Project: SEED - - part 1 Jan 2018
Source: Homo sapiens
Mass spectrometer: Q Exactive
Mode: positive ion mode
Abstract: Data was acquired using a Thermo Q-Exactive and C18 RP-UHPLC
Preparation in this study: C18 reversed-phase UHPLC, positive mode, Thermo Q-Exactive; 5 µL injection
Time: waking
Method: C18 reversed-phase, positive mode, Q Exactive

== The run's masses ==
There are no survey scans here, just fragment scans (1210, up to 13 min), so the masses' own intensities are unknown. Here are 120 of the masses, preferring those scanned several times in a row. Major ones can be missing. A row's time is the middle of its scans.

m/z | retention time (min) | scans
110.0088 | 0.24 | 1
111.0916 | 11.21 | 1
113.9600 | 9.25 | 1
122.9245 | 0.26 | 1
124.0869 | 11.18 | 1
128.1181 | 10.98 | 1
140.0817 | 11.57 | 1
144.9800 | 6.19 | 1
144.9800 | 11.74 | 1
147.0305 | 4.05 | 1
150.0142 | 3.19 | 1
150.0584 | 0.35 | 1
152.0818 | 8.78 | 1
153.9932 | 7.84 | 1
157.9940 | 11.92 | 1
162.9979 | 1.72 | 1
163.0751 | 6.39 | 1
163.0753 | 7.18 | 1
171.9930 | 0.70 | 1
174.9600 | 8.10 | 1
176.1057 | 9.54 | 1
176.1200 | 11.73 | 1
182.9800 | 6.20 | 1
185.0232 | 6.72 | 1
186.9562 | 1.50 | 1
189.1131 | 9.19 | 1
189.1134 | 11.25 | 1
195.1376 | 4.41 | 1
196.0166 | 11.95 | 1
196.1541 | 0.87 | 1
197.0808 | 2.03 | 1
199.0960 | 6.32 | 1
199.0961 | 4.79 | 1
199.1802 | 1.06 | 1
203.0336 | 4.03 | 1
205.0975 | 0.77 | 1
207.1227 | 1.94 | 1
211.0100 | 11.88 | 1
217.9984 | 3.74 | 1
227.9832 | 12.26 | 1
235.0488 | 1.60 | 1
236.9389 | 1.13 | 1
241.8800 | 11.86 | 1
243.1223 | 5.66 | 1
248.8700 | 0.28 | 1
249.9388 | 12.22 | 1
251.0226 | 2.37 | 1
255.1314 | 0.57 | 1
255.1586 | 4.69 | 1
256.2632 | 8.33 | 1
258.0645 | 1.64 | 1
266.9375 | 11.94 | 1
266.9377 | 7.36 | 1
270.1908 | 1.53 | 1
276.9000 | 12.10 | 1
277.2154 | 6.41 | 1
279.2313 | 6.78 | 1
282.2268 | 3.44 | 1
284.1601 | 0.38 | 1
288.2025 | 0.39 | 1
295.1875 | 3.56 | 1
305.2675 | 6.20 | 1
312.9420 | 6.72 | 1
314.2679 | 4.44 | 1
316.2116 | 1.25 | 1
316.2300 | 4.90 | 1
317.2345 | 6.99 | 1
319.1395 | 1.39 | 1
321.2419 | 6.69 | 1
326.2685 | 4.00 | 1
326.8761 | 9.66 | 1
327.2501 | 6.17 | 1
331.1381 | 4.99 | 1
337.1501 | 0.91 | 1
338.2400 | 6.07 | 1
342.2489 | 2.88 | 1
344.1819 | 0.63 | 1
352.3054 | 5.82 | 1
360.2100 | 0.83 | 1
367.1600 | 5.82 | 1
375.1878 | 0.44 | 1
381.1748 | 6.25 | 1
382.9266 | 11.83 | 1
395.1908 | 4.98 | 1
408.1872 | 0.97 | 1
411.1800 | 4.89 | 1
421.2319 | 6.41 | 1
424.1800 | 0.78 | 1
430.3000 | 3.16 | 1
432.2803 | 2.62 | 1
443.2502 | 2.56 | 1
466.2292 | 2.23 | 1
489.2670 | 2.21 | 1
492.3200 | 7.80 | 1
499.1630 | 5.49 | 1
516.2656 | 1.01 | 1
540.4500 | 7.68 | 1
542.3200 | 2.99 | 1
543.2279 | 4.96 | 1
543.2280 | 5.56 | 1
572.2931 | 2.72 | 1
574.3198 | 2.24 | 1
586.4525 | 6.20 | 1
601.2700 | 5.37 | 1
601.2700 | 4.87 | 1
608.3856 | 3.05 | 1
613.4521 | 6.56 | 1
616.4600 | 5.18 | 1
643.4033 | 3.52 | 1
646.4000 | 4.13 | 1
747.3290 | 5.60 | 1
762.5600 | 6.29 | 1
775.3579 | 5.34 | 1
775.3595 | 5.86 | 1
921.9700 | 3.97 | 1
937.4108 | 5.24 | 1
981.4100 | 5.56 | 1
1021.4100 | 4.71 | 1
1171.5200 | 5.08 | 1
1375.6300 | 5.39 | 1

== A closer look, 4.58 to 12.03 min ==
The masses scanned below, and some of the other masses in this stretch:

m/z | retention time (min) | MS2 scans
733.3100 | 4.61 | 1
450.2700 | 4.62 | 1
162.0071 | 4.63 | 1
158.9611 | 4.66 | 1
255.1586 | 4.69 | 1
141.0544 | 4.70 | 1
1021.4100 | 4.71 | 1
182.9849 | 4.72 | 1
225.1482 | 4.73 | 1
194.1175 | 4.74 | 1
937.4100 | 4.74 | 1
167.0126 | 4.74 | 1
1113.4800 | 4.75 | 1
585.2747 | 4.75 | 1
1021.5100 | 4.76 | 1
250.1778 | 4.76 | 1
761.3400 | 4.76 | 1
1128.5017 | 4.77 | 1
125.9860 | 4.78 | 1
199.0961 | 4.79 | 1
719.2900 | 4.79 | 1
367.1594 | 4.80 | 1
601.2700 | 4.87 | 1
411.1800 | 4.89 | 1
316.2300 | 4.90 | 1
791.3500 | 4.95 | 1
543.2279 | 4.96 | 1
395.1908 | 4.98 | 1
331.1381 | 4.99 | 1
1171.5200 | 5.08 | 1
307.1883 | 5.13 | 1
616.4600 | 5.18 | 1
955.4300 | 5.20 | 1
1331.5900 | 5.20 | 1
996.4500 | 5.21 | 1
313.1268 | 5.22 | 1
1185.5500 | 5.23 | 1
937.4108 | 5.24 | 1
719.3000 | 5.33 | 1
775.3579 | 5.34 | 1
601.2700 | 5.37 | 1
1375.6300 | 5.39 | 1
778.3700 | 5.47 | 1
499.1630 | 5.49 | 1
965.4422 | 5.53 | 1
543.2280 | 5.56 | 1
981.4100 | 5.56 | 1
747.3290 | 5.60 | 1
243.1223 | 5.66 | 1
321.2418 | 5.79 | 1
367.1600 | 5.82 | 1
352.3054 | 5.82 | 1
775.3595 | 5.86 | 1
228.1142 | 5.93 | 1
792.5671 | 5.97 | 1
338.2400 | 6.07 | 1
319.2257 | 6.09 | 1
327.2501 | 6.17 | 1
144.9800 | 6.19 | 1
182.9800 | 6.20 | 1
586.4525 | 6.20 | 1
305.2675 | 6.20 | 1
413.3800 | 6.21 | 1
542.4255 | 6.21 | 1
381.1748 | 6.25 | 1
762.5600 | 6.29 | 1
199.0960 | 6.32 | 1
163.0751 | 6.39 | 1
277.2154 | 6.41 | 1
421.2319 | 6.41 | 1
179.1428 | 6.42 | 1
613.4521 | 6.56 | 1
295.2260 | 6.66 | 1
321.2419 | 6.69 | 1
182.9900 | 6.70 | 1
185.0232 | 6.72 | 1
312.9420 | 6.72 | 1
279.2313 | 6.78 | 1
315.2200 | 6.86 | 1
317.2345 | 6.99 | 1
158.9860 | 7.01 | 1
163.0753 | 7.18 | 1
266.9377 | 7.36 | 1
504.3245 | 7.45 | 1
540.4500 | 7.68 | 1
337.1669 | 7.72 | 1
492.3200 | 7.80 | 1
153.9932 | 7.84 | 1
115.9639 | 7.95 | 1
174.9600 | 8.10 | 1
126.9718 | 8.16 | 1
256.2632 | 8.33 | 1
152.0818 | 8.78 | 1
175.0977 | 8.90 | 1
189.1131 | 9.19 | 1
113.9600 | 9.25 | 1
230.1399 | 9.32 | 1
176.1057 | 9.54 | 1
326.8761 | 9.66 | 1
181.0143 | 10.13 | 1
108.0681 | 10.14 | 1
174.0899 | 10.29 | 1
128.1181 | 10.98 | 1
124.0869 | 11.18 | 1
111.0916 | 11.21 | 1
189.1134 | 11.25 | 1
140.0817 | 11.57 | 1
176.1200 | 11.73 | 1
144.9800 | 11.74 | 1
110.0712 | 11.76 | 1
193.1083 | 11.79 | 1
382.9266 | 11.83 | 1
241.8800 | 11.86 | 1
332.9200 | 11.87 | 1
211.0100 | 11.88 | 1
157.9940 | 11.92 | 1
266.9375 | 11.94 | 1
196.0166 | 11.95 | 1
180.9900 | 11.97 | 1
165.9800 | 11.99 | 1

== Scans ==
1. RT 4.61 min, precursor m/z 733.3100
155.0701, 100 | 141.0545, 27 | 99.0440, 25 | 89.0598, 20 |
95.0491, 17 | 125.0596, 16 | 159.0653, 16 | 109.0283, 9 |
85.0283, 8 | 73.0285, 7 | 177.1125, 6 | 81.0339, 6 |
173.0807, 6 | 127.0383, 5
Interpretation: Low-mass fragments fit 141.0545 C7H9O3+, 125.0596 C7H9O2+, 109.0283 C6H5O2+, 99.0440 C5H7O2+, 95.0491 C6H7O+, 89.0598 C4H9O2+, 85.0283 C4H5O2+, 81.0339 C5H5O+, 73.0285 C3H5O2+. Candidate ion formulas, none certain: C34H53O15S+ 0.18. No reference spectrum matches.

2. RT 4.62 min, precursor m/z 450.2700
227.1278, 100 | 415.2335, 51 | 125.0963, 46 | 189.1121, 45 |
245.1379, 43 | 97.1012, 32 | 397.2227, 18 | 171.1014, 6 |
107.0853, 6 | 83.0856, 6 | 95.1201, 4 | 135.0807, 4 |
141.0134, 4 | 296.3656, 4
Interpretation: Best ion formula, uncertain: C21H40NO9+.
Annotated peaks:
  415.2335: C21H35O8+ loss of H2O + NH3
  397.2227: C21H33O7+ loss of 2 H2O + NH3
  245.1379: C12H21O5+
  227.1278: C12H19O4+
  189.1121: C9H17O4+
  171.1014: C9H15O3+
  135.0807: C9H11O+
  125.0963: C8H13O+
  107.0853: C8H11+
  97.1012: C7H13+
  83.0856: C6H11+

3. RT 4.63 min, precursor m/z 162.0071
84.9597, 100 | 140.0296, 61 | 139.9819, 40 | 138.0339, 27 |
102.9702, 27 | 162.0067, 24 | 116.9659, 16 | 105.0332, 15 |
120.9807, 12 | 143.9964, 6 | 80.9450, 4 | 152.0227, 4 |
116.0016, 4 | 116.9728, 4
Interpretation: Reads as inorganic or metal-containing ion.

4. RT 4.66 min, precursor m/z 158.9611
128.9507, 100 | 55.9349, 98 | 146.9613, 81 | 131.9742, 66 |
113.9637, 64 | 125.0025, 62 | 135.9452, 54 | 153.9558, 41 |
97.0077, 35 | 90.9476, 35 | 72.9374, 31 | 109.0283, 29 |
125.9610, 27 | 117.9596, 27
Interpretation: Reads as inorganic or metal-containing ion.

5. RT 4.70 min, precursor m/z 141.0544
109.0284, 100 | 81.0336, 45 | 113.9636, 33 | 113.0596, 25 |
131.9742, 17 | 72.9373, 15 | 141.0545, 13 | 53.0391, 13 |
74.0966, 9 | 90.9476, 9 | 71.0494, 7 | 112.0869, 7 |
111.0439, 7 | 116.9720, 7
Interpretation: C7H9O3+; most likely C7H8O3 as [M+H]+. No structure assigned.
Annotated peaks:
  141.0545: precursor
  113.0596: C6H9O2+ loss of CO
  111.0439: C6H7O2+ loss of CH2O
  109.0284: C6H5O2+ loss of CH4O
  81.0336: C5H5O+ loss of C2H4O2
  71.0494: C4H7O+ loss of C3H2O2
  53.0391: C4H5+ loss of C3H4O3

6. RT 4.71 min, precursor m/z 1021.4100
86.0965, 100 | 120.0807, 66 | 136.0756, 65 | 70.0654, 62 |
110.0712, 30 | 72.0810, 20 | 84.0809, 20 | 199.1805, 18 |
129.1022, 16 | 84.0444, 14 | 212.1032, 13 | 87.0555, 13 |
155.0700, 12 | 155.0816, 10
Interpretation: Low-mass fragments fit 155.0816 C7H11N2O2+, 136.0756 C8H10NO+, 129.1022 C6H13N2O+, 120.0807 C8H10N+, 110.0712 C5H8N3+, 87.0555 C3H7N2O+, 86.0965 C5H12N+, 84.0809 C5H10N+, 84.0444 C4H6NO+, 72.0810 C4H10N+, 70.0654 C4H8N+. Formula: undetermined. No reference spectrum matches.

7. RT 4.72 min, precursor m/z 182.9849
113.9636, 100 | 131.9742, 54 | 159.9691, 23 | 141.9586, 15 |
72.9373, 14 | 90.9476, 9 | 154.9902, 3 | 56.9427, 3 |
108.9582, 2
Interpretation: Reads as inorganic or metal-containing ion.

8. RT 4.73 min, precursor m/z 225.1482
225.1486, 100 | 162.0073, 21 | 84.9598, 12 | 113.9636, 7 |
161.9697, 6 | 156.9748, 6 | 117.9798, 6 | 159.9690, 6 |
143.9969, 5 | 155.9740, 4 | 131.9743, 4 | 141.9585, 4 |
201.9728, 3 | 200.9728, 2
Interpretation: Best ion formula, uncertain: C13H21O3+. This spectrum alone may not be enough to confirm it.

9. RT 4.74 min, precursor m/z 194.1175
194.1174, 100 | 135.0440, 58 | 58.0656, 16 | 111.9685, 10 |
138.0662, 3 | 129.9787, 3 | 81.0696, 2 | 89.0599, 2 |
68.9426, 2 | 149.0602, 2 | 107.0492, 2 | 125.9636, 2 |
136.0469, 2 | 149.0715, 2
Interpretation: [M]+ of C11H16NO2; best candidate, uncertain: (4-carboxyphenyl)methyl-trimethylazanium, C[N+](C)(C)Cc1ccc(C(=O)O)cc1.
Structure candidates for C11H16NO2 [M]+, most likely first:
  (4-carboxyphenyl)methyl-trimethylazanium, C[N+](C)(C)Cc1ccc(C(=O)O)cc1, p=0.56
  (3-carboxyphenyl)methyl-trimethylazanium, C[N+](C)(C)Cc1cccc(C(=O)O)c1, p=0.06
  none of these, p=0.38
Annotated peaks:
  194.1174: precursor
  135.0440: C8H7O2+ loss of C3H9N
  58.0656: C3H8N+

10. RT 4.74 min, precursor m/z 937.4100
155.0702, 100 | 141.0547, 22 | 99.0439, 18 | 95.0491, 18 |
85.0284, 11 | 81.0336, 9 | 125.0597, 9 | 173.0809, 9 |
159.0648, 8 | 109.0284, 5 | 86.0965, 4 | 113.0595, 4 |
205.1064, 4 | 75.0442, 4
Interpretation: Low-mass fragments fit 155.0702 C8H11O3+, 141.0547 C7H9O3+, 125.0597 C7H9O2+, 109.0284 C6H5O2+, 95.0491 C6H7O+, 85.0284 C4H5O2+, 81.0336 C5H5O+. Formula: undetermined. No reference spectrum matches.

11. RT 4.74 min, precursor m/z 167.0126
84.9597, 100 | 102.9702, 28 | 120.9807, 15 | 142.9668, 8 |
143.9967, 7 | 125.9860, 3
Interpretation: Reads as inorganic or metal-containing ion.

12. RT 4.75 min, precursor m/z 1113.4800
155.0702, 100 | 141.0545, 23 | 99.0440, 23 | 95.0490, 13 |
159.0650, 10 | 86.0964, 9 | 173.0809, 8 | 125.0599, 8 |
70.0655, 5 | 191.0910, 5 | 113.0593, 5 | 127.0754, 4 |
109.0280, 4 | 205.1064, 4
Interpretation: Best ion formula, uncertain: C46H81O30+. This ion alone may not settle the call.
Annotated peaks:
  205.1064: C9H17O5+
  191.0910: C8H15O5+
  173.0809: C8H13O4+
  159.0650: C7H11O4+
  155.0702: C8H11O3+
  141.0545: C7H9O3+
  127.0754: C7H11O2+
  125.0599: C7H9O2+
  113.0593: C6H9O2+
  109.0280: C6H5O2+
  99.0440: C5H7O2+
  95.0490: C6H7O+

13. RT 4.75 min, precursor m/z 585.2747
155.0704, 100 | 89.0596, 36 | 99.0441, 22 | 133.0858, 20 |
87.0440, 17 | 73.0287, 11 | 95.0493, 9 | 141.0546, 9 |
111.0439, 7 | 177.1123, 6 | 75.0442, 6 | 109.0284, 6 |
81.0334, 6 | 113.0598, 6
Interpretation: C25H45O15+; most likely C25H44O15 as [M+H]+. No structure assigned. This scan alone may not settle the call.
Annotated peaks:
  177.1123: C8H17O4+
  155.0704: C8H11O3+
  141.0546: C7H9O3+
  133.0858: C6H13O3+
  113.0598: C6H9O2+
  111.0439: C6H7O2+
  109.0284: C6H5O2+
  99.0441: C5H7O2+
  95.0493: C6H7O+
  89.0596: C4H9O2+
  87.0440: C4H7O2+
  81.0334: C5H5O+
  75.0442: C3H7O2+
  73.0287: C3H5O2+

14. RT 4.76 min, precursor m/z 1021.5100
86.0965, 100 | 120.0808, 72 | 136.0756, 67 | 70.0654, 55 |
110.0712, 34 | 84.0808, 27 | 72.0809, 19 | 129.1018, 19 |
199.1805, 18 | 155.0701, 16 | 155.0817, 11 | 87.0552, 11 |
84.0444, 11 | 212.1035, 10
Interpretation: Low-mass fragments fit 155.0817 C7H11N2O2+, 155.0701 C8H11O3+, 136.0756 C8H10NO+, 120.0808 C8H10N+, 110.0712 C5H8N3+, 87.0552 C3H7N2O+, 86.0965 C5H12N+, 84.0808 C5H10N+, 84.0444 C4H6NO+, 72.0809 C4H10N+, 70.0654 C4H8N+. Formula: undetermined. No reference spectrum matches.

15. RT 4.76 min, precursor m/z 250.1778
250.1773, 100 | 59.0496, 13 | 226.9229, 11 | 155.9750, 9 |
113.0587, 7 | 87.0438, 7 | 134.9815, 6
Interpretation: Ion formula C13H25NNaO2+; adduct and structure open. This ion alone may not settle the call.

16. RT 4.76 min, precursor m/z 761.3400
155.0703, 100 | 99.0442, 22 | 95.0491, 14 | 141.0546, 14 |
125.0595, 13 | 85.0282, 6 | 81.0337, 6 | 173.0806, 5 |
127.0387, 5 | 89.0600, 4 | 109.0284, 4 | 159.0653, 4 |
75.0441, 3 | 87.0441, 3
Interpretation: Low-mass fragments fit 155.0703 C8H11O3+, 141.0546 C7H9O3+, 99.0442 C5H7O2+, 95.0491 C6H7O+, 85.0282 C4H5O2+, 81.0337 C5H5O+. Formula: undetermined. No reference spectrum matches.

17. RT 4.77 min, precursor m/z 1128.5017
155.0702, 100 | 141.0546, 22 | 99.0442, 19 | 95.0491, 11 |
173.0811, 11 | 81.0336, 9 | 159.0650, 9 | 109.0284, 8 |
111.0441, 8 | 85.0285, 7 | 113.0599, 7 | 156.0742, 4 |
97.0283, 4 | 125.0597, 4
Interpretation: Low-mass fragments fit 155.0702 C8H11O3+, 141.0546 C7H9O3+, 113.0599 C6H9O2+, 111.0441 C6H7O2+, 109.0284 C6H5O2+, 99.0442 C5H7O2+, 95.0491 C6H7O+, 85.0285 C4H5O2+, 81.0336 C5H5O+. Formula: undetermined. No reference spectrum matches.

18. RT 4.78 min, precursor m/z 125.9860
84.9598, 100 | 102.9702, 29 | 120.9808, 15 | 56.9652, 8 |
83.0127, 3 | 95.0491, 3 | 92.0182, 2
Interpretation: Probably not a sample metabolite as such: calcium adduct ion, CaC3H4NO2+.

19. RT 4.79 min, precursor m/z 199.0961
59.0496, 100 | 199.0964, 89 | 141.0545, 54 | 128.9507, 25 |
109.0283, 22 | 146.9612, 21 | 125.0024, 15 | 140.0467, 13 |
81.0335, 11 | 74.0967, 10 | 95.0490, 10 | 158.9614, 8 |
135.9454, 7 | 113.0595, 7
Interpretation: C10H15O4+; most likely C10H14O4 as [M+H]+. No structure assigned. This scan alone may not settle the call.
Annotated peaks:
  199.0964: precursor
  141.0545: C7H9O3+ loss of C3H6O
  140.0467: C7H8O3+•
  113.0595: C6H9O2+ loss of C4H6O2
  109.0283: C6H5O2+ loss of C4H10O2
  95.0490: C6H7O+
  81.0335: C5H5O+
  59.0496: C3H7O+

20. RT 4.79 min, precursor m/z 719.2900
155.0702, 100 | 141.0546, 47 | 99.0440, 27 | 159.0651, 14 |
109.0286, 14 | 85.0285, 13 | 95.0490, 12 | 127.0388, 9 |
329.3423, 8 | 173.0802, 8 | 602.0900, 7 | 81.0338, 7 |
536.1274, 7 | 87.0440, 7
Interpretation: Candidate ion formulas, none certain: C36H47O15+ 0.63. Top candidate: [M+H]+ of C36H46O15. Assuming C36H47O15+: fragments: 173.0802 C8H13O4+, 159.0651 C7H11O4+, 155.0702 C8H11O3+, 141.0546 C7H9O3+, 127.0388 C6H7O3+, 109.0286 C6H5O2+, 99.0440 C5H7O2+, 95.0490 C6H7O+, 87.0440 C4H7O2+, 85.0285 C4H5O2+, 81.0338 C5H5O+. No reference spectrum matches.

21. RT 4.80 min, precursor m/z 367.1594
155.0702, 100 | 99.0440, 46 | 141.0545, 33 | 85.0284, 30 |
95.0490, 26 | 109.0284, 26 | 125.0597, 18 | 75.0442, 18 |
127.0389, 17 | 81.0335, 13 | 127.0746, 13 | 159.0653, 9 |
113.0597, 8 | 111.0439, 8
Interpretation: Best ion formula, uncertain: C15H27O10+.
Annotated peaks:
  159.0653: C7H11O4+
  155.0702: C8H11O3+
  141.0545: C7H9O3+
  127.0746: C7H11O2+
  127.0389: C6H7O3+
  125.0597: C7H9O2+
  113.0597: C6H9O2+
  111.0439: C6H7O2+
  109.0284: C6H5O2+
  99.0440: C5H7O2+
  95.0490: C6H7O+
  85.0284: C4H5O2+
  81.0335: C5H5O+
  75.0442: C3H7O2+

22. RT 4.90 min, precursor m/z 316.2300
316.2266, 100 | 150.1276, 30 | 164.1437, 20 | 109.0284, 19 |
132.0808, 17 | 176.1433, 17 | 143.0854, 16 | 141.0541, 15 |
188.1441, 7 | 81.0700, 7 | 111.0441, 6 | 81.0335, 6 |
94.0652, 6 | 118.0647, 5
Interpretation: Low-mass fragments fit 111.0441 C6H7O2+, 109.0284 C6H5O2+, 94.0652 C6H8N+, 81.0700 C6H9+, 81.0335 C5H5O+. Candidate ion formulas, none certain: C17H34NO2S+ 0.12. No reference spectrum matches.

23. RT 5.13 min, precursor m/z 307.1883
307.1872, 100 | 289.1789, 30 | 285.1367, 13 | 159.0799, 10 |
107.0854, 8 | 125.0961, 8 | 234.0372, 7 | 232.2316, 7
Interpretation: Best ion formula, uncertain: C16H28NaO4+.

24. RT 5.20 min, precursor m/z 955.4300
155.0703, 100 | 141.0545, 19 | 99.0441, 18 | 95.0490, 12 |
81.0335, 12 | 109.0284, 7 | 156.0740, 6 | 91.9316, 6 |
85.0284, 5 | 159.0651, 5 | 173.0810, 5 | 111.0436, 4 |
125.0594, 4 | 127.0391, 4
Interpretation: Low-mass fragments fit 155.0703 C8H11O3+, 109.0284 C6H5O2+, 99.0441 C5H7O2+, 95.0490 C6H7O+, 85.0284 C4H5O2+, 81.0335 C5H5O+. Formula: undetermined. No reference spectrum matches.

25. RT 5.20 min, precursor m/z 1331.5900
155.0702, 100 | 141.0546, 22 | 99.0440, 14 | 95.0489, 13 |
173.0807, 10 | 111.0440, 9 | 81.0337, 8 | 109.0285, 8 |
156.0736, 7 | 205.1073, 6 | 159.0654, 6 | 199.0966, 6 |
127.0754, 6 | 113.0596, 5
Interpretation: Low-mass fragments fit 155.0702 C8H11O3+, 141.0546 C7H9O3+, 127.0754 C7H11O2+, 113.0596 C6H9O2+, 111.0440 C6H7O2+, 109.0285 C6H5O2+, 99.0440 C5H7O2+, 81.0337 C5H5O+. Formula: undetermined. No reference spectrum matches.

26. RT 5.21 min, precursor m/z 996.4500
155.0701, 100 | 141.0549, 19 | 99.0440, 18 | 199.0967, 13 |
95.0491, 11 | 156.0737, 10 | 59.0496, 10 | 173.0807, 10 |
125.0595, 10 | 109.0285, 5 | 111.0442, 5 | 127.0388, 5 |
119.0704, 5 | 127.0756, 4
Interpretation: Low-mass fragments fit 155.0701 C8H11O3+, 141.0549 C7H9O3+, 111.0442 C6H7O2+, 109.0285 C6H5O2+, 99.0440 C5H7O2+, 95.0491 C6H7O+, 59.0496 C3H7O+. Formula: undetermined. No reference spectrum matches.

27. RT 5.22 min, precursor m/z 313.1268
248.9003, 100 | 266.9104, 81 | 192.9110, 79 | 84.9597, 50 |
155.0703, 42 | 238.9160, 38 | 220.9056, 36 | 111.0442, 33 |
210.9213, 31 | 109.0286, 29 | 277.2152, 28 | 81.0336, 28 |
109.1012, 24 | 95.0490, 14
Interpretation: Low-mass fragments fit 155.0703 C8H11O3+, 111.0442 C6H7O2+, 109.1012 C8H13+, 109.0286 C6H5O2+, 81.0336 C5H5O+. Formula: undetermined. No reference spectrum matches.

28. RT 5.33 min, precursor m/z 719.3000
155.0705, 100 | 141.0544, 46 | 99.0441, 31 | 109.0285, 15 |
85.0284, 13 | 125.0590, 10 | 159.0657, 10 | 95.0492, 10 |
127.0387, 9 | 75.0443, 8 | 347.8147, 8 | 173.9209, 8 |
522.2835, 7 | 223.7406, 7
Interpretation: Low-mass fragments fit 155.0705 C8H11O3+, 109.0285 C6H5O2+, 99.0441 C5H7O2+, 95.0492 C6H7O+, 85.0284 C4H5O2+, 75.0443 C3H7O2+. Formula: undetermined. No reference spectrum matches.

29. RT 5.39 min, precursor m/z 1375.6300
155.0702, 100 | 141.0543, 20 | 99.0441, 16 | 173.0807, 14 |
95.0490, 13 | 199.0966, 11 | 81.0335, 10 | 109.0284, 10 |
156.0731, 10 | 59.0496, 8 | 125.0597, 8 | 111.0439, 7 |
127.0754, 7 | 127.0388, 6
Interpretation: Low-mass fragments fit 155.0702 C8H11O3+, 127.0754 C7H11O2+, 125.0597 C7H9O2+, 109.0284 C6H5O2+, 99.0441 C5H7O2+, 81.0335 C5H5O+, 59.0496 C3H7O+. Formula: undetermined. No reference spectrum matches.

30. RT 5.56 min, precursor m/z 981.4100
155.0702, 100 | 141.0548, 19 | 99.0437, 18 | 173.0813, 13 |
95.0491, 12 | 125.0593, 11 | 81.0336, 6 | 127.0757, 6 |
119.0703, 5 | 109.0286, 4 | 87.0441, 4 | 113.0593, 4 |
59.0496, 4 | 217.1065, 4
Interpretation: Low-mass fragments fit 155.0702 C8H11O3+, 141.0548 C7H9O3+, 127.0757 C7H11O2+, 95.0491 C6H7O+, 81.0336 C5H5O+. Formula: undetermined. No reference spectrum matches.

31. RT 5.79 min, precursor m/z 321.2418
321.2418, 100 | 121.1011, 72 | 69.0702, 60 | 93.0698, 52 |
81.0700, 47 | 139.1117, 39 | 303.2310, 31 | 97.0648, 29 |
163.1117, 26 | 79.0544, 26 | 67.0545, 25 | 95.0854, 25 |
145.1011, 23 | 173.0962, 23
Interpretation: Best ion formula, uncertain: C18H34NaO3+. This ion alone may not settle the call.
Annotated peaks:
  321.2418: precursor
  163.1117: C11H15O+
  145.1011: C11H13+
  139.1117: C9H15O+
  121.1011: C9H13+
  97.0648: C6H9O+
  95.0854: C7H11+
  93.0698: C7H9+
  81.0700: C6H9+
  79.0544: C6H7+
  69.0702: C5H9+
  67.0545: C5H7+

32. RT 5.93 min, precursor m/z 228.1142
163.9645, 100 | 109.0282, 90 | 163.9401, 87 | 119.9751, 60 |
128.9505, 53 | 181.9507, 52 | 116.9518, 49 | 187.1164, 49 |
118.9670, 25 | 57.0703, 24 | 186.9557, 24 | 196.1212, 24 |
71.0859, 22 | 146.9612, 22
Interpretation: Low-mass fragments fit 71.0859 C5H11+, 57.0703 C4H9+. Formula: undetermined. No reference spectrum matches.

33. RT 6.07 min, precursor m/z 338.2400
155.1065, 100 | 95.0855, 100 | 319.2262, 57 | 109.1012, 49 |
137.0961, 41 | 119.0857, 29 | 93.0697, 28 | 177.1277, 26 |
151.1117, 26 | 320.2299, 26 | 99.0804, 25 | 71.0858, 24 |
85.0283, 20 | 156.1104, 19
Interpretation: Low-mass fragments fit 155.1065 C9H15O2+, 137.0961 C9H13O+, 119.0857 C9H11+, 109.1012 C8H13+, 99.0804 C6H11O+, 95.0855 C7H11+, 93.0697 C7H9+, 85.0283 C4H5O2+, 71.0858 C5H11+. Formula: undetermined. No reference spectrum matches.

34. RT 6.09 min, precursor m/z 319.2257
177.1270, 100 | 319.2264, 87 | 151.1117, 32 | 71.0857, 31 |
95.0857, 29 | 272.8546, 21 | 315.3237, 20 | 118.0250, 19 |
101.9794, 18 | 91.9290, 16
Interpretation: Best ion formula, uncertain: C20H31O3+.
Annotated peaks:
  319.2264: precursor
  177.1270: C12H17O+
  151.1117: C10H15O+
  95.0857: C7H11+
  71.0857: C5H11+

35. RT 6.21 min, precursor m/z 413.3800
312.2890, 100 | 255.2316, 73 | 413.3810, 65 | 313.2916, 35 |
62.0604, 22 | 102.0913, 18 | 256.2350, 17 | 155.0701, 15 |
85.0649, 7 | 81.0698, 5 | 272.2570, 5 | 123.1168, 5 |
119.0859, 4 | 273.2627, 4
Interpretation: Best ion formula, uncertain: C25H50NO3+. What was isolated is the M+1 isotope of that ion.

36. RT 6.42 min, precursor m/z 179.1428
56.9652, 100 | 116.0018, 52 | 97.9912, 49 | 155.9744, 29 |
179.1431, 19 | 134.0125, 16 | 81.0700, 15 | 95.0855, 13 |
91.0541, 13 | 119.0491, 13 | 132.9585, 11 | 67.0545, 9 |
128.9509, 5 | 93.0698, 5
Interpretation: Ion formula C12H19O+; adduct and structure open. This scan alone may not settle the call. Much of the strong signal is not assigned to this ion.

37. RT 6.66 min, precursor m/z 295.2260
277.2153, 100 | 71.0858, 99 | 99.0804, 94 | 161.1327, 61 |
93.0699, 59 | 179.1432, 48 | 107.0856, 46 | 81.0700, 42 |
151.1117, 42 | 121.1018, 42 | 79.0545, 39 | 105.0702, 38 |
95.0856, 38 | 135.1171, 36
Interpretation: C18H31O3+; most likely C18H30O3 as [M+H]+. No structure assigned.
Annotated peaks:
  277.2153: C18H29O2+ loss of H2O
  179.1432: C12H19O+
  161.1327: C12H17+
  151.1117: C10H15O+
  135.1171: C10H15+
  121.1018: C9H13+
  107.0856: C8H11+
  105.0702: C8H9+
  99.0804: C6H11O+
  95.0856: C7H11+
  93.0699: C7H9+
  81.0700: C6H9+
  79.0545: C6H7+
  71.0858: C5H11+

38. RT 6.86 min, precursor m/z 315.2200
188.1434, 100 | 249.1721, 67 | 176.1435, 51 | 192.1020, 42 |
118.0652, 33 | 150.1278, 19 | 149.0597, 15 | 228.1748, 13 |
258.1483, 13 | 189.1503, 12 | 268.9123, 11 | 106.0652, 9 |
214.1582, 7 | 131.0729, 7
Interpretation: Low-mass fragments fit 150.1278 C10H16N+, 106.0652 C7H8N+. Formula: undetermined. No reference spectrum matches.

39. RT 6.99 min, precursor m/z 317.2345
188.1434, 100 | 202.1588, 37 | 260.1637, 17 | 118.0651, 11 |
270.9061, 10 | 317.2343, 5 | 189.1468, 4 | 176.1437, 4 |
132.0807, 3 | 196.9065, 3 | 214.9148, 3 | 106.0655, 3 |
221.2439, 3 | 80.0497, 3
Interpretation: Low-mass fragments fit 118.0651 C8H8N+. Candidate ion formulas, none certain: C18H29N4O+ 0.08. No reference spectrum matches.

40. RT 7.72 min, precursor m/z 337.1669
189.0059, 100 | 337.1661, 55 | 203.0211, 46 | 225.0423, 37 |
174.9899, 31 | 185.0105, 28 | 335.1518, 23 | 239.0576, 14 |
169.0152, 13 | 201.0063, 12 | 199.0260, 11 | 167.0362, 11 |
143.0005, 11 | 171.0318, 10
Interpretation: Reads as metal adduct ion.

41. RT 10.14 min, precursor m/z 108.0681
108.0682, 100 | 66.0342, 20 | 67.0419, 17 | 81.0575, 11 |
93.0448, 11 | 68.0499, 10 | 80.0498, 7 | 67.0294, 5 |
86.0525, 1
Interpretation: Losses from the precursor: HCN to 81.0575. Low-mass fragments fit 93.0448 C5H5N2+, 80.0498 C5H6N+, 68.0499 C4H6N+, 67.0294 C3H3N2+, 66.0342 C4H4N+. Formula: undetermined. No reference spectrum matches.

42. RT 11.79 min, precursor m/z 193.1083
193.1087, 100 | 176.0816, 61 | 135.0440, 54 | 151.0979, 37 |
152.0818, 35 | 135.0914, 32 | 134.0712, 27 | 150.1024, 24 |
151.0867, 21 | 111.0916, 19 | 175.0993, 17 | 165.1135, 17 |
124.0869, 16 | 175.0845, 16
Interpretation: Best ion formula, uncertain: C9H13N4O+. This ion alone may not settle the call.
Annotated peaks:
  193.1087: precursor
  176.0816: C9H10N3O+ loss of NH3
  165.1135: C8H13N4+ loss of CO
  152.0818: C7H10N3O+ loss of C2H3N
  151.0979: C7H11N4+ loss of C2H2O
  151.0867: C8H11N2O+ loss of CH2N2
  150.1024: C8H12N3+ loss of HNCO
  135.0914: C8H11N2+ loss of CH2N2O
  134.0712: C7H8N3+ loss of C2H5NO
  124.0869: C6H10N3+ loss of C3H3NO
  111.0916: C6H11N2+ loss of C3H2N2O

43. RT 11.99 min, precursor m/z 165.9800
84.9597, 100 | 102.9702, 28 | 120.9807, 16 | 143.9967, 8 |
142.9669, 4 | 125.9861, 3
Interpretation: Reads as inorganic or metal-containing ion.

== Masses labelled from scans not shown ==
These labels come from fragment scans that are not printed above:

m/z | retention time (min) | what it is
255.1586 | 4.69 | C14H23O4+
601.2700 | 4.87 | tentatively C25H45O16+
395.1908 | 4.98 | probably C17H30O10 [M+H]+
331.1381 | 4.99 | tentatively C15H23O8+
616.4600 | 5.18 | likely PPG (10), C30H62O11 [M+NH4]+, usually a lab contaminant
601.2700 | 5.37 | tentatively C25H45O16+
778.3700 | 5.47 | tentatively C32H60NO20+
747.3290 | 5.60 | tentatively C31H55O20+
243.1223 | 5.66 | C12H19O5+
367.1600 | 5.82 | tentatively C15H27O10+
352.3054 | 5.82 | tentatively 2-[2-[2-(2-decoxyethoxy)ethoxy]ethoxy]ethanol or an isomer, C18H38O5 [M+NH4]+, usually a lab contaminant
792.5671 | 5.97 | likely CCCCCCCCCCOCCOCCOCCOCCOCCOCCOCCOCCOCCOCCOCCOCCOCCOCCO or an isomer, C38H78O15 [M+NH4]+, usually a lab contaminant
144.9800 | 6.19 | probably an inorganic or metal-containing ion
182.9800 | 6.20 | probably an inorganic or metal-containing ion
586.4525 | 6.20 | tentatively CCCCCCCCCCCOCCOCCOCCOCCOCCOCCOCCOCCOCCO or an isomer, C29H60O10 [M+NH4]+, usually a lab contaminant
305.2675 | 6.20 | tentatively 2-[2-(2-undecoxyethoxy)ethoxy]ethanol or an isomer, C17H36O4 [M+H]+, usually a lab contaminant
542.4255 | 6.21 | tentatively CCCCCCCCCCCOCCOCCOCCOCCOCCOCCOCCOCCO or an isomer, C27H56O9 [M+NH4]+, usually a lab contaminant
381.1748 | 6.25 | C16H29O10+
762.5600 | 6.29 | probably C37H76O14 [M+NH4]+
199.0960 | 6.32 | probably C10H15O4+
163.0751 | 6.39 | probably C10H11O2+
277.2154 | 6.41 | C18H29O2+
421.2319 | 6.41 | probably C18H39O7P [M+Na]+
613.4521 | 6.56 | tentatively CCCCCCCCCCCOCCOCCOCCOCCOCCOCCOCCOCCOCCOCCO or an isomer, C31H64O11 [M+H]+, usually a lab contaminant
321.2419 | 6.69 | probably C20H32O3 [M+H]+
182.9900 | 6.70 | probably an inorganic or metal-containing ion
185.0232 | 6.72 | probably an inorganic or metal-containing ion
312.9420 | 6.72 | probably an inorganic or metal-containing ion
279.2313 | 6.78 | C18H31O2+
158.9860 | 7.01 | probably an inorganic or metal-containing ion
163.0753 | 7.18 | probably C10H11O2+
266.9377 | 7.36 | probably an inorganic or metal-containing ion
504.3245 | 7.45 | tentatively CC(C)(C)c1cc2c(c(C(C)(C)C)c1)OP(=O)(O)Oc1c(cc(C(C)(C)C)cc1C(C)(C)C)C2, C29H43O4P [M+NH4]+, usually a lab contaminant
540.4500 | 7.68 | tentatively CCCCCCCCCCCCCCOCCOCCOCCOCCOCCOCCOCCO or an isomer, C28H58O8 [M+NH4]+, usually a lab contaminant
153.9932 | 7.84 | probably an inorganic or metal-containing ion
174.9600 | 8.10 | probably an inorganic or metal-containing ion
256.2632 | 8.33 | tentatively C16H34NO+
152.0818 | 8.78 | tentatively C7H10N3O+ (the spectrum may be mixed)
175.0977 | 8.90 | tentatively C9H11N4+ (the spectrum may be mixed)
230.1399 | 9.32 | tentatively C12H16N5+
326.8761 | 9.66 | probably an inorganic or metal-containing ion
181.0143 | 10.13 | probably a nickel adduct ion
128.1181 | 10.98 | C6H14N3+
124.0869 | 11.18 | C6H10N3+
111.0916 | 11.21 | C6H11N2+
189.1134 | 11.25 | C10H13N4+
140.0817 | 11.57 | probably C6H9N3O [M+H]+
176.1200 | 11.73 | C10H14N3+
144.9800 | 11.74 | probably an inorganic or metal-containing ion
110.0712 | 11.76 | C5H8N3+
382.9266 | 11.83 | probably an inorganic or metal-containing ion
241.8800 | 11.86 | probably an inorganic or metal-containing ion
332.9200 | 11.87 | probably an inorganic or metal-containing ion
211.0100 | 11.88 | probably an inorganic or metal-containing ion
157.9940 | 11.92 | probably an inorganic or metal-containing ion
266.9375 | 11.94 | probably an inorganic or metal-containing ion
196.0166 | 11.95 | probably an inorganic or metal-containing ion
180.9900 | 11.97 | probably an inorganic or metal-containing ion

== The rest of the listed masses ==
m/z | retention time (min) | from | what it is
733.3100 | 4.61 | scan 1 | unassigned
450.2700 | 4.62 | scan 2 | tentatively C21H40NO9+
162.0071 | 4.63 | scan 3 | probably an inorganic or metal-containing ion
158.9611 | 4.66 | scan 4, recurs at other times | probably an inorganic or metal-containing ion (perhaps background, or a peak's tail)
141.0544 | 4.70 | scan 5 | probably C7H8O3 [M+H]+
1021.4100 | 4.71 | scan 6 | unassigned
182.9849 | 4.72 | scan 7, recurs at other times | probably an inorganic or metal-containing ion (perhaps background, or a peak's tail)
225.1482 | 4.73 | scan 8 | tentatively C13H21O3+
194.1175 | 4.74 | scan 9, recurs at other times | tentatively (4-carboxyphenyl)methyl-trimethylazanium, C11H16NO2 [M]+, usually a lab contaminant (perhaps background, or a peak's tail)
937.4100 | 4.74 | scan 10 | unassigned
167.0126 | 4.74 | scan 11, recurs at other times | probably an inorganic or metal-containing ion (perhaps background, or a peak's tail)
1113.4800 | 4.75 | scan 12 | tentatively C46H81O30+
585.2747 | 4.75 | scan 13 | probably C25H44O15 [M+H]+
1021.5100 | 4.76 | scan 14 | unassigned
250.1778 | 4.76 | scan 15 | probably C13H25NNaO2+
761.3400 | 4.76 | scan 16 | unassigned
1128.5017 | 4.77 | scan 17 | unassigned
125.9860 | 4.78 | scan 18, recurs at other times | probably a calcium adduct ion (perhaps background, or a peak's tail)
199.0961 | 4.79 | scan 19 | probably C10H14O4 [M+H]+
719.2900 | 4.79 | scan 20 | unassigned
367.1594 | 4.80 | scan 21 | tentatively C15H27O10+
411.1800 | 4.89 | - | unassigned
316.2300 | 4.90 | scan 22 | unassigned
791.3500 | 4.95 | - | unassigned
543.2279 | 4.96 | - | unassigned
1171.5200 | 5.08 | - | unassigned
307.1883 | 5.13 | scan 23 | tentatively C16H28NaO4+
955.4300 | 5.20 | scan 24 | unassigned
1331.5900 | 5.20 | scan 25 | unassigned
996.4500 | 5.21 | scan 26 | unassigned
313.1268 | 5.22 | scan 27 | unassigned
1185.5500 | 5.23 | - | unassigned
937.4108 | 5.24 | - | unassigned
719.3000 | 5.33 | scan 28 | unassigned
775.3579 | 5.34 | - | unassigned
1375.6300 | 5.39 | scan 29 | unassigned
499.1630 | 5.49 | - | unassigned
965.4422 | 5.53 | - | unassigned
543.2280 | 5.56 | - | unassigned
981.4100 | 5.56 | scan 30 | unassigned
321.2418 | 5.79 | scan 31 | tentatively C18H34NaO3+
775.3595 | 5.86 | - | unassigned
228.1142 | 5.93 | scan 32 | unassigned
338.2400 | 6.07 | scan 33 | unassigned
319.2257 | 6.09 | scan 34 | tentatively C20H31O3+
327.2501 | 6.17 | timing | probably [M+Na]+ of the molecule that gives 305.2675 (tentatively 2-[2-(2-undecoxyethoxy)ethoxy]ethanol or an isomer), usually a lab contaminant
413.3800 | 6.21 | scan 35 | perhaps an isotope peak of C25H50NO3+
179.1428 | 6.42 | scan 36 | probably C12H19O+ (the spectrum may be mixed)
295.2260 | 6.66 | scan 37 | probably C18H30O3 [M+H]+
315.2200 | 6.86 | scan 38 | unassigned
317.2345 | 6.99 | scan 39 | unassigned
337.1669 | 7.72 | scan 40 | probably a metal adduct ion
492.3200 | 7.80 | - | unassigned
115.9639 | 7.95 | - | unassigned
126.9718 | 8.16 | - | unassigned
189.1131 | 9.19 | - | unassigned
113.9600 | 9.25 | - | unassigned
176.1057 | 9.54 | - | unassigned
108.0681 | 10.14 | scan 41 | unassigned
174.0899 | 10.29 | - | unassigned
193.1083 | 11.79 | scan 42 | tentatively C9H13N4O+
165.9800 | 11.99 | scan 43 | probably an inorganic or metal-containing ion

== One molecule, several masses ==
- At 6.20 min, 2 masses probably come from one molecule, tentatively 2-[2-(2-undecoxyethoxy)ethoxy]ethanol or an isomer (C17H36O4), usually a lab contaminant: 305.2675 [M+H]+ and 327.2501 [M+Na]+.